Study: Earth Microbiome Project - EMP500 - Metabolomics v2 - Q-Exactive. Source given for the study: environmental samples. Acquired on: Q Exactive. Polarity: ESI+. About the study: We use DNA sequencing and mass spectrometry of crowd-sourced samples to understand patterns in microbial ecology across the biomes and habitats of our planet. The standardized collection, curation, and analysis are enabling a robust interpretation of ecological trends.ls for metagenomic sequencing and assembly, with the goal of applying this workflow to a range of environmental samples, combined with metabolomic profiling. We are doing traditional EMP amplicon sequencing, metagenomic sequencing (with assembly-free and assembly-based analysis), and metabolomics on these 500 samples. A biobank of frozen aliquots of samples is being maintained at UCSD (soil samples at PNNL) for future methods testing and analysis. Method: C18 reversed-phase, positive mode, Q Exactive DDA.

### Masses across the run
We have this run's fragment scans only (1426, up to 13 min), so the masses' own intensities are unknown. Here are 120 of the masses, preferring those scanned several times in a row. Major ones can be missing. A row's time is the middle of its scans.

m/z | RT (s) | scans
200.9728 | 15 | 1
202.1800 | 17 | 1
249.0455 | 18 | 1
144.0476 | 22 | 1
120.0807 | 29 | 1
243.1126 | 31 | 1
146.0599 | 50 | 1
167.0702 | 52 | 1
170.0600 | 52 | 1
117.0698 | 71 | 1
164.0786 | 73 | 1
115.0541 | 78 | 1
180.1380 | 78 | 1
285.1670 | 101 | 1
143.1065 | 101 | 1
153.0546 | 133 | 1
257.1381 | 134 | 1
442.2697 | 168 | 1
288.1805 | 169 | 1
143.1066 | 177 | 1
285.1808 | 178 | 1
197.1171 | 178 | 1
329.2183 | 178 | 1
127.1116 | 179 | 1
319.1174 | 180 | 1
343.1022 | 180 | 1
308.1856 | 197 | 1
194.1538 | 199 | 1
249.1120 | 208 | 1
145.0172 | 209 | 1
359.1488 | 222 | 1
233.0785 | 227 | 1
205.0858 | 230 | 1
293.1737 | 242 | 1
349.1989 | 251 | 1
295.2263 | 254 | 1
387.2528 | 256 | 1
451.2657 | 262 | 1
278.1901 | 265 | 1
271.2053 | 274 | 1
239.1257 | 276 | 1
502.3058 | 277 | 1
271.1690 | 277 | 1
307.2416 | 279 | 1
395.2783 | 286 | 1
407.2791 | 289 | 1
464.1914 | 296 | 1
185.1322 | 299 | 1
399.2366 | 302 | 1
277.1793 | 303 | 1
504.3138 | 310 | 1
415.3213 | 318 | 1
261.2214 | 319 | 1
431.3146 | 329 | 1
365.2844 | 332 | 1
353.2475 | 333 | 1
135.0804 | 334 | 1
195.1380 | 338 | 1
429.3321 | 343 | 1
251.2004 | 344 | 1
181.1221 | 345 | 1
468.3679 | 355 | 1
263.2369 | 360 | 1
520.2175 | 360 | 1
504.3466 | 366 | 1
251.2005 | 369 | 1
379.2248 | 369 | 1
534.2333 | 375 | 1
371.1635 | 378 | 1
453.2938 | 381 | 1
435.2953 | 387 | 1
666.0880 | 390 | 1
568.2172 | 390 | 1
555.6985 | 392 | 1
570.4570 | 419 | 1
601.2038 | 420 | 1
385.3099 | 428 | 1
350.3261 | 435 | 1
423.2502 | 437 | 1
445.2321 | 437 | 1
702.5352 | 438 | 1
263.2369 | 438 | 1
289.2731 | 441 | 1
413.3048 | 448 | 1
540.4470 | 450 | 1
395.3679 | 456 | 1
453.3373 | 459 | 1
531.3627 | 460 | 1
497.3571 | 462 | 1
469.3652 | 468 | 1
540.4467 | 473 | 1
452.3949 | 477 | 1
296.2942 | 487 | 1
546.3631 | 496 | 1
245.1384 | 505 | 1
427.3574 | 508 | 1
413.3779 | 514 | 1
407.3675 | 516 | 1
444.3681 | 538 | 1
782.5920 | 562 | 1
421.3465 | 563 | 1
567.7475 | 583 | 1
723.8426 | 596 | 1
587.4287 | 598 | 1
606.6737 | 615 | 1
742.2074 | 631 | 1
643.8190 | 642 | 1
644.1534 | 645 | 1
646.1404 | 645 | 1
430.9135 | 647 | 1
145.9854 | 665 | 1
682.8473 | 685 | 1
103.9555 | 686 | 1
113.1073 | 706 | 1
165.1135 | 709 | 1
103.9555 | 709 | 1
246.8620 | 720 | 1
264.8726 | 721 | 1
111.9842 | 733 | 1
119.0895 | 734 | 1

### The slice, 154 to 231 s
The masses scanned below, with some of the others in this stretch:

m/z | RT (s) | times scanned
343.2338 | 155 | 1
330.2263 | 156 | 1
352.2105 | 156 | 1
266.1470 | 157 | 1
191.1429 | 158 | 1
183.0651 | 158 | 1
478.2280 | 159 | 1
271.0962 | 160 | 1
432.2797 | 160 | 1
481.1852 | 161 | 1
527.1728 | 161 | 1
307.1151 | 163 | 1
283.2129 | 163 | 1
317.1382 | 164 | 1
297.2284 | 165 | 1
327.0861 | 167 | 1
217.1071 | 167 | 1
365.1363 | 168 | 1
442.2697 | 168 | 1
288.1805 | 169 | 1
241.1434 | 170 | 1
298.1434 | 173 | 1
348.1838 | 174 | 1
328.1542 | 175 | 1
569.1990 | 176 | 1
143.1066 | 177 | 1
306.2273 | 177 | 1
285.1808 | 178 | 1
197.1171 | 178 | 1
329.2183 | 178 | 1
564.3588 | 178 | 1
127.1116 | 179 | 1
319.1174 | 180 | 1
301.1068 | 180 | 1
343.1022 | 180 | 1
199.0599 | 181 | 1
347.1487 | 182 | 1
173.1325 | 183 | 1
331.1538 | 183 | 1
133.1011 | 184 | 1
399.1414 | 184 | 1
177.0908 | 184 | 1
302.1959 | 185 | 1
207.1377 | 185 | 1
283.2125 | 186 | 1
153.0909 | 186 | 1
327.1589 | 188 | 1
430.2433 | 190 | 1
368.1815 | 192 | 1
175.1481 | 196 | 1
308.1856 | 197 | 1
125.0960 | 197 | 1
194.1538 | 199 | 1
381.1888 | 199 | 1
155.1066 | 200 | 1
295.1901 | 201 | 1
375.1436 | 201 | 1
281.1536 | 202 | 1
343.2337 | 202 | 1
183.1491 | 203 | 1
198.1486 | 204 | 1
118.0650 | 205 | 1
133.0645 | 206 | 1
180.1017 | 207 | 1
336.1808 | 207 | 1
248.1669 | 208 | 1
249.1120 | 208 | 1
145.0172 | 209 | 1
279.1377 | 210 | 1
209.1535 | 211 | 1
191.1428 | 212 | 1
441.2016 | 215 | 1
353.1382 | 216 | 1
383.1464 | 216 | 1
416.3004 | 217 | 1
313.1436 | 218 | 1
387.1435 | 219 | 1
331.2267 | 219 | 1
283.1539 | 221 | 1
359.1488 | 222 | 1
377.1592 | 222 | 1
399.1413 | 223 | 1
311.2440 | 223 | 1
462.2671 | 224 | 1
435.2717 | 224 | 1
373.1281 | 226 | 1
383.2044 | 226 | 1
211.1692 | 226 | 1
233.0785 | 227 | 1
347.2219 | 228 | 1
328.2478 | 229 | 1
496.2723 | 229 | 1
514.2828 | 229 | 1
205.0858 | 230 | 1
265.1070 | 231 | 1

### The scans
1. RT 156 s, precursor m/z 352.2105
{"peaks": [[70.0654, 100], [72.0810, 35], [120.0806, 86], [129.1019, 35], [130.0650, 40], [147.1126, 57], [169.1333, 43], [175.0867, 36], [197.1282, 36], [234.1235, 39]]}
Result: C17H31NNaO5+; most likely C17H31NO5 as [M+Na]+. No structure assigned. This ion alone may not settle the call. (p = 0.85).
Peaks:
m/z 70.0654 C4H8N+
m/z 72.0810 C4H10N+
m/z 120.0806 C8H10N+
m/z 130.0650 C9H8N+

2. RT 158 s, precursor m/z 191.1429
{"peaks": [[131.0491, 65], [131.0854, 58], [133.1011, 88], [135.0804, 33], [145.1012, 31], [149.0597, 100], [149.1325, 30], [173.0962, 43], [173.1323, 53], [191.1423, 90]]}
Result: Ion formula C13H19O+; adduct and structure open. (p = 1.00).
Peaks:
m/z 131.0854 C10H11+ (loss of C3H8O)
m/z 133.1011 C10H13+ (loss of C3H6O)
m/z 135.0804 C9H11O+ (loss of C4H8)
m/z 145.1012 C11H13+ (loss of C2H6O)
m/z 149.1325 C11H17+ (loss of C2H2O)
m/z 173.1323 C13H17+ (loss of H2O)
m/z 191.1423 C13H19O+ precursor

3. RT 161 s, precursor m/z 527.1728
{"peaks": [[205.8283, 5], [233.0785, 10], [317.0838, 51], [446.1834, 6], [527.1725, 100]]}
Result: Ion formula C22H32NaO13+; adduct and structure open. (p = 0.96).
Peaks:
m/z 233.0785 C11H14NaO4+
m/z 317.0838 C11H18NaO9+
m/z 527.1725 C22H32NaO13+ precursor
Chance of each structure for C22H32O13 [M+Na]+:
COc1cc(C=CCO)cc(OC)c1OC1OC(CO)C(O)C(O)C1OC1OCC(O)(CO)C1O 0.22
COc1cc(C=CCO)cc(OC)c1OC1OC(COC2OCC(O)(CO)C2O)C(O)C(O)C1O 0.07
COc1cc(C=CCO)cc(OC)c1OC1OCC(O)(COC2OC(CO)C(O)C(O)C2O)C1O 0.06
COc1cc(C=CCO)cc(OC2OC(CO)C(O)C(O)C2OC2OCC(O)(CO)C2O)c1OC 0.06
something else 0.59

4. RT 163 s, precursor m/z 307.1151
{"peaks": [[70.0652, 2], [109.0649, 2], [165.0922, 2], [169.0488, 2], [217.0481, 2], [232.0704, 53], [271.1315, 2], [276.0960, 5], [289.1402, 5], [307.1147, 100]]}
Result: C14H20NaO6+; most likely C14H20O6 as [M+Na]+. No structure assigned. (p = 0.97).
Peaks:
m/z 169.0488 C8H9O4+
m/z 232.0704 C11H13NaO4+•
m/z 307.1147 C14H20NaO6+ precursor
Chance of each structure for C14H20O6 [M+Na]+:
COc1cc(C=CCO)cc(OC)c1OC(CO)CO 0.48
something else 0.52

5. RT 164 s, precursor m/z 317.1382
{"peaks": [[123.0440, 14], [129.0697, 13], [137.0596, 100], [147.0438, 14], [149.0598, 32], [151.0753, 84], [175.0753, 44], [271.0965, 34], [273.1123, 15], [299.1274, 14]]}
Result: C18H21O5+; most likely C18H20O5 as [M+H]+. No structure assigned. (p = 0.96).
Peaks:
m/z 123.0440 C7H7O2+
m/z 129.0697 C10H9+
m/z 137.0596 C8H9O2+
m/z 147.0438 C9H7O2+
m/z 149.0598 C9H9O2+
m/z 151.0753 C9H11O2+
m/z 175.0753 C11H11O2+
m/z 271.0965 C16H15O4+ (loss of C2H6O)
m/z 273.1123 C16H17O4+ (loss of C2H4O)
m/z 299.1274 C18H19O4+ (loss of H2O)

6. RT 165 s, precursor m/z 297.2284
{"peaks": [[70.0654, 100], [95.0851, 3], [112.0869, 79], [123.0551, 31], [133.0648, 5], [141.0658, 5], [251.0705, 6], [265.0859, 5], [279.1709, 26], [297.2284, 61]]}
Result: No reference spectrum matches. Candidate ion formulas, none certain: C15H29N4O2+, score 0.69. If right, neutral C15H28N4O2, [M+H]+. Assuming C15H29N4O2+: fragment formulas: 141.0658 C6H9N2O2+, 133.0648 C9H9O+, 123.0551 C6H7N2O+, 112.0869 C5H10N3+, 70.0654 C4H8N+.

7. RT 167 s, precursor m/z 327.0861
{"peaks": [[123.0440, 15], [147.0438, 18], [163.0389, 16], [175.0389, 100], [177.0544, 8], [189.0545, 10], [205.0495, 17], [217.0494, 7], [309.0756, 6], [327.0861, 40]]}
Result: Ion formula C18H15O6+; adduct and structure open. (p = 1.00).
Peaks:
m/z 123.0440 C7H7O2+
m/z 147.0438 C9H7O2+
m/z 163.0389 C9H7O3+
m/z 175.0389 C10H7O3+
m/z 177.0544 C10H9O3+
m/z 189.0545 C11H9O3+
m/z 205.0495 C11H9O4+
m/z 217.0494 C12H9O4+
m/z 309.0756 C18H13O5+ (loss of H2O)
m/z 327.0861 C18H15O6+ precursor

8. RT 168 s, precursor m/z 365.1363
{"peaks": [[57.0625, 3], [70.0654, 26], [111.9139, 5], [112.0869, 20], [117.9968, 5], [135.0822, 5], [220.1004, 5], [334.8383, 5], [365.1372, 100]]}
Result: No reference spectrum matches. No formula scored well. Low-mass fragments fit 112.0869 C5H10N3+, 70.0654 C4H8N+. Possible markers: 70.0654 (proline immonium).

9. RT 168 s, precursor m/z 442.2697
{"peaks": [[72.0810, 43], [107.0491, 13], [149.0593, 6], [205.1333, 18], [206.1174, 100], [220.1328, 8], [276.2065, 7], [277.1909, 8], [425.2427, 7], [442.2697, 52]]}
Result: C25H36N3O4+; most likely C25H35N3O4 as [M+H]+. No structure assigned. (p = 0.97). Class: Phenols.
Peaks:
m/z 72.0810 C4H10N+
m/z 107.0491 C7H7O+
m/z 149.0593 C9H9O2+
m/z 205.1333 C12H17N2O+
m/z 206.1174 C12H16NO2+
m/z 220.1328 C13H18NO2+
m/z 276.2065 C16H26N3O+
m/z 277.1909 C16H25N2O2+
m/z 425.2427 C25H33N2O4+ (loss of NH3)
m/z 442.2697 C25H36N3O4+ precursor
Chance of each structure for C25H35N3O4 [M+H]+:
NCCCCN(CCCNC(=O)CCc1ccc(O)cc1)C(=O)CCc1ccc(O)cc1 (in silico) 0.17
O=C(CCc1ccc(O)cc1)NCCCCNCCCNC(=O)CCc1ccc(O)cc1 (in silico) 0.03
something else 0.80

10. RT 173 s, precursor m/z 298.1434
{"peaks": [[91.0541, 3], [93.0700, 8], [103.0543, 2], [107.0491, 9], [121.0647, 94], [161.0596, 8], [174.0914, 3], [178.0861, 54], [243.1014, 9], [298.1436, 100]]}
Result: Ion formula C18H20NO3+; adduct and structure open. (p = 0.99).
Peaks:
m/z 93.0700 C7H9+
m/z 107.0491 C7H7O+
m/z 121.0647 C8H9O+
m/z 161.0596 C10H9O2+
m/z 178.0861 C10H12NO2+
m/z 243.1014 C15H15O3+ (loss of C3H5N)
m/z 298.1436 C18H20NO3+ precursor

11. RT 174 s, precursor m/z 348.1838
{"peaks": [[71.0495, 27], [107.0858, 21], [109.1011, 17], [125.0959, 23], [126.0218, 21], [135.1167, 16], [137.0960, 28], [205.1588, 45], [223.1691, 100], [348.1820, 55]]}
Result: C16H30NO5S+; most likely C16H29NO5S as [M+H]+. No structure assigned. (p = 0.76).
Peaks:
m/z 71.0495 C4H7O+
m/z 107.0858 C8H11+
m/z 109.1011 C8H13+
m/z 125.0959 C8H13O+
m/z 126.0218 C2H8NO3S+
m/z 135.1167 C10H15+
m/z 137.0960 C9H13O+
m/z 205.1588 C14H21O+
m/z 223.1691 C14H23O2+
m/z 348.1820 C16H30NO5S+ precursor

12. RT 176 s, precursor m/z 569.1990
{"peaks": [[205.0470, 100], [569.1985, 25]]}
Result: C28H34NaO11+; most likely C28H34O11 as [M+Na]+. No structure assigned. (p = 0.96).
Peaks:
m/z 205.0470 C9H10NaO4+
m/z 569.1985 C28H34NaO11+ precursor

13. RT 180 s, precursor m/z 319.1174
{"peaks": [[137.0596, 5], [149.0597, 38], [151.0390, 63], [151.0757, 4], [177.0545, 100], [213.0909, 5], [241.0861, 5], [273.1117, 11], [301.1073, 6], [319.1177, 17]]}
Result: C17H19O6+; most likely C17H18O6 as [M+H]+. No structure assigned. (p = 1.00).
Peaks:
m/z 137.0596 C8H9O2+
m/z 149.0597 C9H9O2+
m/z 151.0390 C8H7O3+
m/z 151.0757 C9H11O2+
m/z 177.0545 C10H9O3+
m/z 213.0909 C14H13O2+
m/z 241.0861 C15H13O3+ (loss of C2H6O3)
m/z 273.1117 C16H17O4+ (loss of CH2O2)
m/z 301.1073 C17H17O5+ (loss of H2O)
m/z 319.1177 C17H19O6+ precursor
Chance of each structure for C17H18O6 [M+H]+:
COc1cc(C(=O)C(CO)c2ccc(O)c(OC)c2)ccc1O 0.41
Erone, COc1cc(C(=O)C(CO)Oc2ccccc2OC)ccc1O 0.18
COc1ccc(C(=O)C(O)Cc2ccc(O)c(OC)c2)c(O)c1 0.07
COc1ccc(O)c(C(=O)C(CO)c2ccc(OC)c(O)c2)c1 0.04
something else 0.30

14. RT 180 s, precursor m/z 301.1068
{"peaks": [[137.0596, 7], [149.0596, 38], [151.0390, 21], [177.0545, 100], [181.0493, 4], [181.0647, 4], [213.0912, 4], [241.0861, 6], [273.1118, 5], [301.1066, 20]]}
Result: Appears at about the same time as scan 13, and the two masses fit one molecule, C17H18O6, as [M+H]+ there and [M+H-H2O]+ here. The ion is then C17H17O5+.
Peaks:
m/z 137.0596 C8H9O2+
m/z 149.0596 C9H9O2+
m/z 151.0390 C8H7O3+
m/z 177.0545 C10H9O3+
m/z 213.0912 C14H13O2+ (loss of C3H4O3)
m/z 241.0861 C15H13O3+ (loss of C2H4O2)
m/z 301.1066 C17H17O5+ precursor

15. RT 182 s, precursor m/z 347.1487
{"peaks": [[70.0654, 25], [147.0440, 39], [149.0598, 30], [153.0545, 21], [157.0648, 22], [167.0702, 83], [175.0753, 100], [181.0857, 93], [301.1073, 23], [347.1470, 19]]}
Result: Formula only (level 4): ion C19H23O6+; adduct uncertain.
Peaks:
m/z 147.0440 C9H7O2+
m/z 149.0598 C9H9O2+
m/z 153.0545 C8H9O3+
m/z 157.0648 C11H9O+
m/z 167.0702 C9H11O3+
m/z 175.0753 C11H11O2+
m/z 181.0857 C10H13O3+
m/z 301.1073 C17H17O5+ (loss of C2H6O)
m/z 347.1470 C19H23O6+ precursor

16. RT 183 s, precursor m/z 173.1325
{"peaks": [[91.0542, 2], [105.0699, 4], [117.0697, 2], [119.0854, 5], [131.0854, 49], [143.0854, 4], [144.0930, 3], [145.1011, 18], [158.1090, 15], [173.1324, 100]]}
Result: Ion formula C13H17+; adduct and structure open. (p = 1.00).
Peaks:
m/z 91.0542 C7H7+ (loss of C6H10)
m/z 105.0699 C8H9+ (loss of C5H8)
m/z 117.0697 C9H9+ (loss of C4H8)
m/z 119.0854 C9H11+ (loss of C4H6)
m/z 131.0854 C10H11+ (loss of C3H6)
m/z 143.0854 C11H11+ (loss of C2H6)
m/z 145.1011 C11H13+ (loss of C2H4)
m/z 158.1090 C12H14+•
m/z 173.1324 C13H17+ precursor

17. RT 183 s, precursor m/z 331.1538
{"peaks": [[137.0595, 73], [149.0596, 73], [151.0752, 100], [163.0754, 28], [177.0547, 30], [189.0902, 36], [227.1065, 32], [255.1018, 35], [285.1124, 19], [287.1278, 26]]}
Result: Ion formula C19H23O5+; adduct and structure open. (p = 1.00).
Peaks:
m/z 137.0595 C8H9O2+
m/z 149.0596 C9H9O2+
m/z 151.0752 C9H11O2+
m/z 163.0754 C10H11O2+
m/z 177.0547 C10H9O3+
m/z 189.0902 C12H13O2+
m/z 227.1065 C15H15O2+
m/z 255.1018 C16H15O3+ (loss of C3H8O2)
m/z 285.1124 C17H17O4+ (loss of C2H6O)
m/z 287.1278 C17H19O4+ (loss of C2H4O)

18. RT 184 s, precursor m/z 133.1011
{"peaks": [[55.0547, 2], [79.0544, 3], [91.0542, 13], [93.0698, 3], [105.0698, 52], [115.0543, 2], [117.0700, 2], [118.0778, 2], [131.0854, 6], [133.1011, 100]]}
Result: Ion formula C10H13+; adduct and structure open. (p = 1.00).
Peaks:
m/z 55.0547 C4H7+ (loss of C6H6)
m/z 79.0544 C6H7+ (loss of C4H6)
m/z 91.0542 C7H7+ (loss of C3H6)
m/z 93.0698 C7H9+ (loss of C3H4)
m/z 105.0698 C8H9+ (loss of C2H4)
m/z 133.1011 C10H13+ precursor

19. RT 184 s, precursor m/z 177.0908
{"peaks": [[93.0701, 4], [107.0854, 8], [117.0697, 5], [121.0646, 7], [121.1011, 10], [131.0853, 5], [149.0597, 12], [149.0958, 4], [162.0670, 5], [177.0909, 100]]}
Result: Ion formula C11H13O2+; adduct and structure open. (p = 1.00).
Peaks:
m/z 93.0701 C7H9+ (loss of C4H4O2)
m/z 107.0854 C8H11+ (loss of C3H2O2)
m/z 117.0697 C9H9+ (loss of C2H4O2)
m/z 121.0646 C8H9O+ (loss of C3H4O)
m/z 121.1011 C9H13+ (loss of C2O2)
m/z 131.0853 C10H11+ (loss of CH2O2)
m/z 149.0597 C9H9O2+ (loss of C2H4)
m/z 149.0958 C10H13O+ (loss of CO)
m/z 162.0670 C10H10O2+•
m/z 177.0909 C11H13O2+ precursor

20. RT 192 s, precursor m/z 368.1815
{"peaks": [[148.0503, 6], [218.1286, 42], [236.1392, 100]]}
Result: C17H26N3O6+; most likely C17H25N3O6 as [M+H]+. No structure assigned. (p = 0.97).
Peaks:
m/z 148.0503 C7H6N3O+
m/z 218.1286 C12H16N3O+
m/z 236.1392 C12H18N3O2+
Chance of each structure for C17H25N3O6 [M+H]+:
CCCCCC(O)c1cnc2ccn(C3OC(CO)C(O)C3O)c(=O)n12 (in silico) 0.15
something else 0.85

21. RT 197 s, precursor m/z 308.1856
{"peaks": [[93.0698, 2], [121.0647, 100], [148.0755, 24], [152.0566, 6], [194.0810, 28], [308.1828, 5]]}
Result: Ion formula C17H26NO4+; adduct and structure open. (p = 0.99).
Peaks:
m/z 121.0647 C8H9O+
m/z 148.0755 C9H10NO+
m/z 194.0810 C10H12NO3+
m/z 308.1828 C17H26NO4+ precursor

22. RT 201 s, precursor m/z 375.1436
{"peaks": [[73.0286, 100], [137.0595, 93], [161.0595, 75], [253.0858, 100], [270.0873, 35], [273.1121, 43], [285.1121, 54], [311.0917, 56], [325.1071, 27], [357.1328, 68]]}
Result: Ion formula C20H23O7+; adduct and structure open. (p = 0.99).
Peaks:
m/z 73.0286 C3H5O2+
m/z 137.0595 C8H9O2+
m/z 161.0595 C10H9O2+
m/z 253.0858 C16H13O3+
m/z 273.1121 C16H17O4+
m/z 285.1121 C17H17O4+ (loss of C3H6O3)
m/z 311.0917 C18H15O5+
m/z 325.1071 C19H17O5+
m/z 357.1328 C20H21O6+ (loss of H2O)

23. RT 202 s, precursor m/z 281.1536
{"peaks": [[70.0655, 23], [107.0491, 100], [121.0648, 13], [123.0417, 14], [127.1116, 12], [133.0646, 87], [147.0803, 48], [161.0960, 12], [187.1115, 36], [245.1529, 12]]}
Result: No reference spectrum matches. No formula scored well. Low-mass fragments fit 127.1116 C8H15O+, 121.0648 C8H9O+, 107.0491 C7H7O+, 70.0655 C4H8N+. Possible markers: 70.0655 (proline immonium).

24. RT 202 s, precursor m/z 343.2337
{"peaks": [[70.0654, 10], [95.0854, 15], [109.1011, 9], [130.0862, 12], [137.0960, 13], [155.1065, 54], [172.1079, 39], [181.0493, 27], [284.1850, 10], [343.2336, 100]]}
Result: C16H31N4O4+; most likely C16H30N4O4 as [M+H]+. No structure assigned. (p = 0.92). Class: Carboxylic acids and derivatives.
Peaks:
m/z 70.0654 C4H8N+
m/z 95.0854 C7H11+
m/z 109.1011 C8H13+
m/z 130.0862 C6H12NO2+
m/z 137.0960 C9H13O+
m/z 155.1065 C9H15O2+
m/z 172.1079 C7H14N3O2+
m/z 181.0493 C9H9O4+
m/z 284.1850 C15H26NO4+ (loss of CH5N3)
m/z 343.2336 C16H31N4O4+ precursor

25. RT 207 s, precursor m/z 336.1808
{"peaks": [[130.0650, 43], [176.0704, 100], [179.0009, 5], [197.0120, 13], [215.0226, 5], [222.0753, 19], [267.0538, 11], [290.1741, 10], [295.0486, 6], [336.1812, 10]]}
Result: C18H26NO5+; most likely C18H25NO5 as [M+H]+. No structure assigned. (p = 0.95).
Peaks:
m/z 130.0650 C9H8N+
m/z 176.0704 C10H10NO2+
m/z 222.0753 C11H12NO4+
m/z 290.1741 C17H24NO3+ (loss of CH2O2)
m/z 336.1812 C18H26NO5+ precursor
Chance of each structure for C18H25NO5 [M+H]+:
CCCCCC(=O)CC(NC(Cc1ccccc1)C(=O)O)C(=O)O (in silico) 0.17
something else 0.83

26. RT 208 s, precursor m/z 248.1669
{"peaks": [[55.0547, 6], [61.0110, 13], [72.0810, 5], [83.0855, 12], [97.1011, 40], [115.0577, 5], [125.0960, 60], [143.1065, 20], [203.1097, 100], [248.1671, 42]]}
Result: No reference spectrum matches. Candidate ion formulas, none certain: C12H26NO2S+, score 0.45. Mass differences fit C2H7N to 203.1097. Low-mass fragments fit 143.1065 C8H15O2+, 97.1011 C7H13+, 83.0855 C6H11+, 55.0547 C4H7+.

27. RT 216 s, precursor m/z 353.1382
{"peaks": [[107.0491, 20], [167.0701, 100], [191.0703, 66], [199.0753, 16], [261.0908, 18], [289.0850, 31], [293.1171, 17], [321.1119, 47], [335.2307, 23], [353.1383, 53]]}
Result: Tentative composition C21H21O5+. (p = 0.70).
Peaks:
m/z 107.0491 C7H7O+
m/z 167.0701 C9H11O3+
m/z 191.0703 C11H11O3+
m/z 199.0753 C13H11O2+
m/z 261.0908 C18H13O2+ (loss of C3H8O3)
m/z 289.0850 C19H13O3+
m/z 293.1171 C19H17O3+ (loss of C2H4O2)
m/z 321.1119 C20H17O4+ (loss of CH4O)
m/z 353.1383 C21H21O5+ precursor

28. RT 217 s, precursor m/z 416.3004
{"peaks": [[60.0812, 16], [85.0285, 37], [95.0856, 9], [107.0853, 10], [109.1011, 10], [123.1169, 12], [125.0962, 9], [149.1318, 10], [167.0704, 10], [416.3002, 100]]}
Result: Level 3: CAR 15:1;O2 | C22H41NO6 | [M+H]+.
Peaks:
m/z 60.0812 C3H10N+
m/z 85.0285 C4H5O2+
m/z 95.0856 C7H11+
m/z 107.0853 C8H11+
m/z 109.1011 C8H13+
m/z 123.1169 C9H15+
m/z 125.0962 C8H13O+
m/z 149.1318 C11H17+
m/z 167.0704 C9H11O3+
m/z 416.3002 C22H42NO6+ precursor

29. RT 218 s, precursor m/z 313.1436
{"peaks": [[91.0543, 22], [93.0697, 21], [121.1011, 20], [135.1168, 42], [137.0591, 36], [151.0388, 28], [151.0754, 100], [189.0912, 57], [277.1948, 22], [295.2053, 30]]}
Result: Tentative composition C19H21O4+. (p = 0.85).
Peaks:
m/z 91.0543 C7H7+
m/z 93.0697 C7H9+
m/z 121.1011 C9H13+
m/z 135.1168 C10H15+
m/z 137.0591 C8H9O2+
m/z 151.0388 C8H7O3+
m/z 151.0754 C9H11O2+
m/z 189.0912 C12H13O2+

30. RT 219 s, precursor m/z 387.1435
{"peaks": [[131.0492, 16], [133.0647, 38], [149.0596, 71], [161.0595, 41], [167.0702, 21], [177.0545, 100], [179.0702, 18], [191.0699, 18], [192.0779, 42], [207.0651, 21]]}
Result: Ion formula C21H23O7+; adduct and structure open. (p = 1.00).
Peaks:
m/z 131.0492 C9H7O+
m/z 133.0647 C9H9O+
m/z 149.0596 C9H9O2+
m/z 161.0595 C10H9O2+
m/z 167.0702 C9H11O3+
m/z 177.0545 C10H9O3+
m/z 179.0702 C10H11O3+
m/z 191.0699 C11H11O3+
m/z 192.0779 C11H12O3+•
m/z 207.0651 C11H11O4+

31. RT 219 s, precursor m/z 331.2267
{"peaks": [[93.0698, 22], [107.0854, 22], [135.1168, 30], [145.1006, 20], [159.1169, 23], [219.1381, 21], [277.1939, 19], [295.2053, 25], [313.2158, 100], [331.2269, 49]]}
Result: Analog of 9-acetyl-17-hydroxy-10,14-dimethyl-20-oxahexacyclo[11.9.0.0<2,10>.0<4,9>.0<14, 19>.0<19,21>]docosane (CC(=O)C12CCCCC1CC1C3CC4OC45CC(O)CCC5(C)C3CCC12C); mass difference -56.0626, -C4H8. Formula C21H30O3, [M+H]+. Treat the relationship as a lead only.
Peaks:
m/z 93.0698 C7H9+
m/z 107.0854 C8H11+
m/z 135.1168 C10H15+
m/z 145.1006 C11H13+
m/z 159.1169 C12H15+
m/z 295.2053 C21H27O+ (loss of 2 H2O)
m/z 313.2158 C21H29O2+ (loss of H2O)
m/z 331.2269 C21H31O3+ precursor

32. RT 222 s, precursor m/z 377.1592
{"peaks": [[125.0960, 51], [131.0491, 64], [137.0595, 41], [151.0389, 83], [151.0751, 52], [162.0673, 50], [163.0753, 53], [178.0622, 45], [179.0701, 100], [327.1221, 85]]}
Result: Ion formula C20H25O7+; adduct and structure open. (p = 1.00).
Peaks:
m/z 125.0960 C8H13O+
m/z 131.0491 C9H7O+
m/z 137.0595 C8H9O2+
m/z 151.0389 C8H7O3+
m/z 151.0751 C9H11O2+
m/z 162.0673 C10H10O2+•
m/z 163.0753 C10H11O2+
m/z 178.0622 C10H10O3+•
m/z 179.0701 C10H11O3+
m/z 327.1221 C19H19O5+
Chance of each structure for C20H24O7 [M+H]+:
COc1cc(C(O)C(CO)Oc2ccc(C=CCO)cc2OC)ccc1O 0.11
something else 0.89

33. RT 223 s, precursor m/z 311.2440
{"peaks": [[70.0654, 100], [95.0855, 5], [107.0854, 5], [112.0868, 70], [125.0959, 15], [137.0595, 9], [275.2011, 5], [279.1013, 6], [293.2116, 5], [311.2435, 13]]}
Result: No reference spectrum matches. Candidate ion formulas, none certain: C16H31N4O2+, score 0.39. Low-mass fragments fit 112.0868 C5H10N3+, 70.0654 C4H8N+. Possible markers: 70.0654 (proline immonium).

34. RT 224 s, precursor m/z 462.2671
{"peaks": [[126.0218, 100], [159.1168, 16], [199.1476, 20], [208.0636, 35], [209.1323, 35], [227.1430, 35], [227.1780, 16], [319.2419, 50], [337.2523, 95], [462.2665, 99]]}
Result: Tentative composition C26H40NO4S+. (p = 0.64).
Peaks:
m/z 126.0218 C2H8NO3S+
m/z 159.1168 C12H15+
m/z 199.1476 C15H19+
m/z 208.0636 C7H14NO4S+
m/z 209.1323 C16H17+
m/z 227.1430 C16H19O+
m/z 319.2419 C24H31+
m/z 337.2523 C24H33O+
m/z 462.2665 C26H40NO4S+ precursor

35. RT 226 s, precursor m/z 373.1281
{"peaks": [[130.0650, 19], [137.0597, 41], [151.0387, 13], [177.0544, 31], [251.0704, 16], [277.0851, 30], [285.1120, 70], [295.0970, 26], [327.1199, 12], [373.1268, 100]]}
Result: Ion formula C20H21O7+; adduct and structure open. (p = 0.99).
Peaks:
m/z 137.0597 C8H9O2+
m/z 151.0387 C8H7O3+
m/z 177.0544 C10H9O3+
m/z 251.0704 C16H11O3+
m/z 277.0851 C18H13O3+
m/z 285.1120 C17H17O4+ (loss of C3H4O3)
m/z 295.0970 C18H15O4+ (loss of C2H6O3)
m/z 373.1268 C20H21O7+ precursor

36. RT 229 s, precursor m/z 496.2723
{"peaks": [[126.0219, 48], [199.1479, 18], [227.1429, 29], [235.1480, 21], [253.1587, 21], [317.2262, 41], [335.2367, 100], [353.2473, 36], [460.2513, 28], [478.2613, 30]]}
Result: Ion formula C26H42NO6S+; adduct and structure open. (p = 1.00). Class: Steroids and steroid derivatives.
Peaks:
m/z 126.0219 C2H8NO3S+
m/z 199.1479 C15H19+
m/z 227.1429 C16H19O+
m/z 235.1480 C18H19+
m/z 253.1587 C18H21O+
m/z 317.2262 C24H29+
m/z 335.2367 C24H31O+
m/z 353.2473 C24H33O2+
m/z 460.2513 C26H38NO4S+ (loss of 2 H2O)
m/z 478.2613 C26H40NO5S+ (loss of H2O)

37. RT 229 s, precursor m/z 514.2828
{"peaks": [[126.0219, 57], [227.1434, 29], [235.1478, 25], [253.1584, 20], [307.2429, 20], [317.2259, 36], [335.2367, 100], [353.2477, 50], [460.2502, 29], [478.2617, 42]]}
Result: Tentatively 7-oxo-taurodeoxycholate, CC(CCC(=O)NCCS(=O)(=O)O)C1CCC2C3C(=O)CC4CC(O)CCC4(C)C3CC(O)C12C (C26H43NO7S, [M+H]+). (p = 0.53).
Peaks:
m/z 126.0219 C2H8NO3S+
m/z 227.1434 C16H19O+
m/z 235.1478 C18H19+
m/z 253.1584 C18H21O+
m/z 307.2429 C23H31+
m/z 317.2259 C24H29+
m/z 335.2367 C24H31O+
m/z 353.2477 C24H33O2+
m/z 460.2502 C26H38NO4S+ (loss of 3 H2O)
m/z 478.2617 C26H40NO5S+ (loss of 2 H2O)
Chance of each structure for C26H43NO7S [M+H]+:
7-oxo-taurodeoxycholate, CC(CCC(=O)NCCS(=O)(=O)O)C1CCC2C3C(=O)CC4CC(O)CCC4(C)C3CC(O)C12C 0.53
something else 0.47

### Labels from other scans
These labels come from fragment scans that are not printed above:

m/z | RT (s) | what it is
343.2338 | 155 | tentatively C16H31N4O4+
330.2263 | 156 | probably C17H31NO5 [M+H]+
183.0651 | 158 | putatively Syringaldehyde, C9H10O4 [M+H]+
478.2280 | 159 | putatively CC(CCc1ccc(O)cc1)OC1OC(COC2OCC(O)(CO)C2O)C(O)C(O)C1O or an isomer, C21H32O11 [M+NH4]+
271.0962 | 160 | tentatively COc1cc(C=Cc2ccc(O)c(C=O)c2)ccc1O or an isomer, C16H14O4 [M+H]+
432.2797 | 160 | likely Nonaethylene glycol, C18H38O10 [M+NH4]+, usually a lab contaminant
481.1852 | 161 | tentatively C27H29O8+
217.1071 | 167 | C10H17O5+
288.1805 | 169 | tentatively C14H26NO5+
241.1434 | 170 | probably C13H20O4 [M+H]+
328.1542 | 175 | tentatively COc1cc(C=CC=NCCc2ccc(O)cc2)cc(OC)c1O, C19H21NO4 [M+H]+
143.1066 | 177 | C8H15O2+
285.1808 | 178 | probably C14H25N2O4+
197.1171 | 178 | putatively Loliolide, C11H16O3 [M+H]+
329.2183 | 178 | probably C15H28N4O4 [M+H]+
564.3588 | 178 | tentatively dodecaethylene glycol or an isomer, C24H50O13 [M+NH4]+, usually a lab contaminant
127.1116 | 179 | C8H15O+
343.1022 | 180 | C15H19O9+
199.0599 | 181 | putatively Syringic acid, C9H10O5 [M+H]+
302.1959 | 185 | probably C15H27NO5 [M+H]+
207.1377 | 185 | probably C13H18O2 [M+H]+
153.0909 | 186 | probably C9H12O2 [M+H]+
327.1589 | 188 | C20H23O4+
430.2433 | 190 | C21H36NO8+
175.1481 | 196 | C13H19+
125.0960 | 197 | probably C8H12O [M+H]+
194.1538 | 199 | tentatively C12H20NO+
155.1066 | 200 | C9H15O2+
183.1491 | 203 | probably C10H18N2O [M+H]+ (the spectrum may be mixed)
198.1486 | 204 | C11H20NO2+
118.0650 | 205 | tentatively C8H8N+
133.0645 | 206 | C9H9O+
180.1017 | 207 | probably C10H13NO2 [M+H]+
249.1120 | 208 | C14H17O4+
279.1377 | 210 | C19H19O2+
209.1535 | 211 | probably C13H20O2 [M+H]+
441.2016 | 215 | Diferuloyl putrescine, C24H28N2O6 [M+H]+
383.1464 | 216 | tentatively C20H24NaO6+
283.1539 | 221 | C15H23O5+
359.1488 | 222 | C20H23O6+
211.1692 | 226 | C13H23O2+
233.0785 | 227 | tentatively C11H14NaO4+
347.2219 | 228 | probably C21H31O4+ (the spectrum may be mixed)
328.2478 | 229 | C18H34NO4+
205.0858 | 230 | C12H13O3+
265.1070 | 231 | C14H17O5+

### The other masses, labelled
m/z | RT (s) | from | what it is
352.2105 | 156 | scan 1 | probably C17H31NO5 [M+Na]+
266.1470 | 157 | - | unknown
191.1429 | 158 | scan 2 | C13H19O+
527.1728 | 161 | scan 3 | C22H32NaO13+
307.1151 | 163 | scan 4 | probably C14H20O6 [M+Na]+
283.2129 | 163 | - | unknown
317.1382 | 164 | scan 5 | probably C18H20O5 [M+H]+
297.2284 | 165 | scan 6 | unknown
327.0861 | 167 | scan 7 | C18H15O6+
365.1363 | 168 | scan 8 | unknown
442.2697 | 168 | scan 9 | probably C25H35N3O4 [M+H]+
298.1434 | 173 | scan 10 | C18H20NO3+
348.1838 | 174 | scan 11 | probably C16H29NO5S [M+H]+
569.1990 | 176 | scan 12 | probably C28H34O11 [M+Na]+
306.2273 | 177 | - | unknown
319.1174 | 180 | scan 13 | probably C17H18O6 [M+H]+
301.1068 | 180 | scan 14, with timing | probably [M+H-H2O]+ of the molecule that gives 319.1174 (C17H18O6)
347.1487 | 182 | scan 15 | C19H23O6+
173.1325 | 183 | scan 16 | C13H17+
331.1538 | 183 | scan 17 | C19H23O5+
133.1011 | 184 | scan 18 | C10H13+
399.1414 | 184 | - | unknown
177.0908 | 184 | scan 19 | C11H13O2+
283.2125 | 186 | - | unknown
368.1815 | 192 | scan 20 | probably C17H25N3O6 [M+H]+
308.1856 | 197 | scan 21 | C17H26NO4+
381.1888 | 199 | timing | probably [M+K]+ of the molecule that gives 343.2337 (C16H30N4O4)
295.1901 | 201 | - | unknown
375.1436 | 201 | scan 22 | C20H23O7+
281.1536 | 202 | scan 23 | unknown
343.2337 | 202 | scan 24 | probably C16H30N4O4 [M+H]+
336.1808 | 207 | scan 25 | probably C18H25NO5 [M+H]+
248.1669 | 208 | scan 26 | unknown
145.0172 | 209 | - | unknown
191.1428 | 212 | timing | probably [M+H-H2O]+ of the molecule that gives 209.1535 (C13H20O2)
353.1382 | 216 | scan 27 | tentatively C21H21O5+
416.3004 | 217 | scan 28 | CAR 15:1;O2, C22H41NO6 [M+H]+
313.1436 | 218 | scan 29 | tentatively C19H21O4+
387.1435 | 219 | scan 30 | C21H23O7+
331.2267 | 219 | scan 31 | probably C21H30O3 [M+H]+
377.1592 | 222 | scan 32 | C20H25O7+
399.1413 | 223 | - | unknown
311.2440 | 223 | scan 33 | unknown
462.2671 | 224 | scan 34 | tentatively C26H40NO4S+
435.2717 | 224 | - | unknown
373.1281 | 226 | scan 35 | C20H21O7+
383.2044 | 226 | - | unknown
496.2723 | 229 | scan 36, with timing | probably [M+H-H2O]+ of the molecule that gives 514.2828 (tentatively 7-oxo-taurodeoxycholate)
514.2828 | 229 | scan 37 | tentatively 7-oxo-taurodeoxycholate, C26H43NO7S [M+H]+

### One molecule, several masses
- At 180 s, 2 masses probably come from one molecule, C17H18O6: 319.1174 [M+H]+ and 301.1068 [M+H-H2O]+.
- At 202 s, 2 masses probably come from one molecule, C16H30N4O4: 343.2337 [M+H]+ and 381.1888 [M+K]+.
- At 211 s, 2 masses probably come from one molecule, C13H20O2: 209.1535 [M+H]+ and 191.1428 [M+H-H2O]+.
- At 229 s, 2 masses probably come from one molecule, tentatively 7-oxo-taurodeoxycholate (C26H43NO7S): 514.2828 [M+H]+ and 496.2723 [M+H-H2O]+.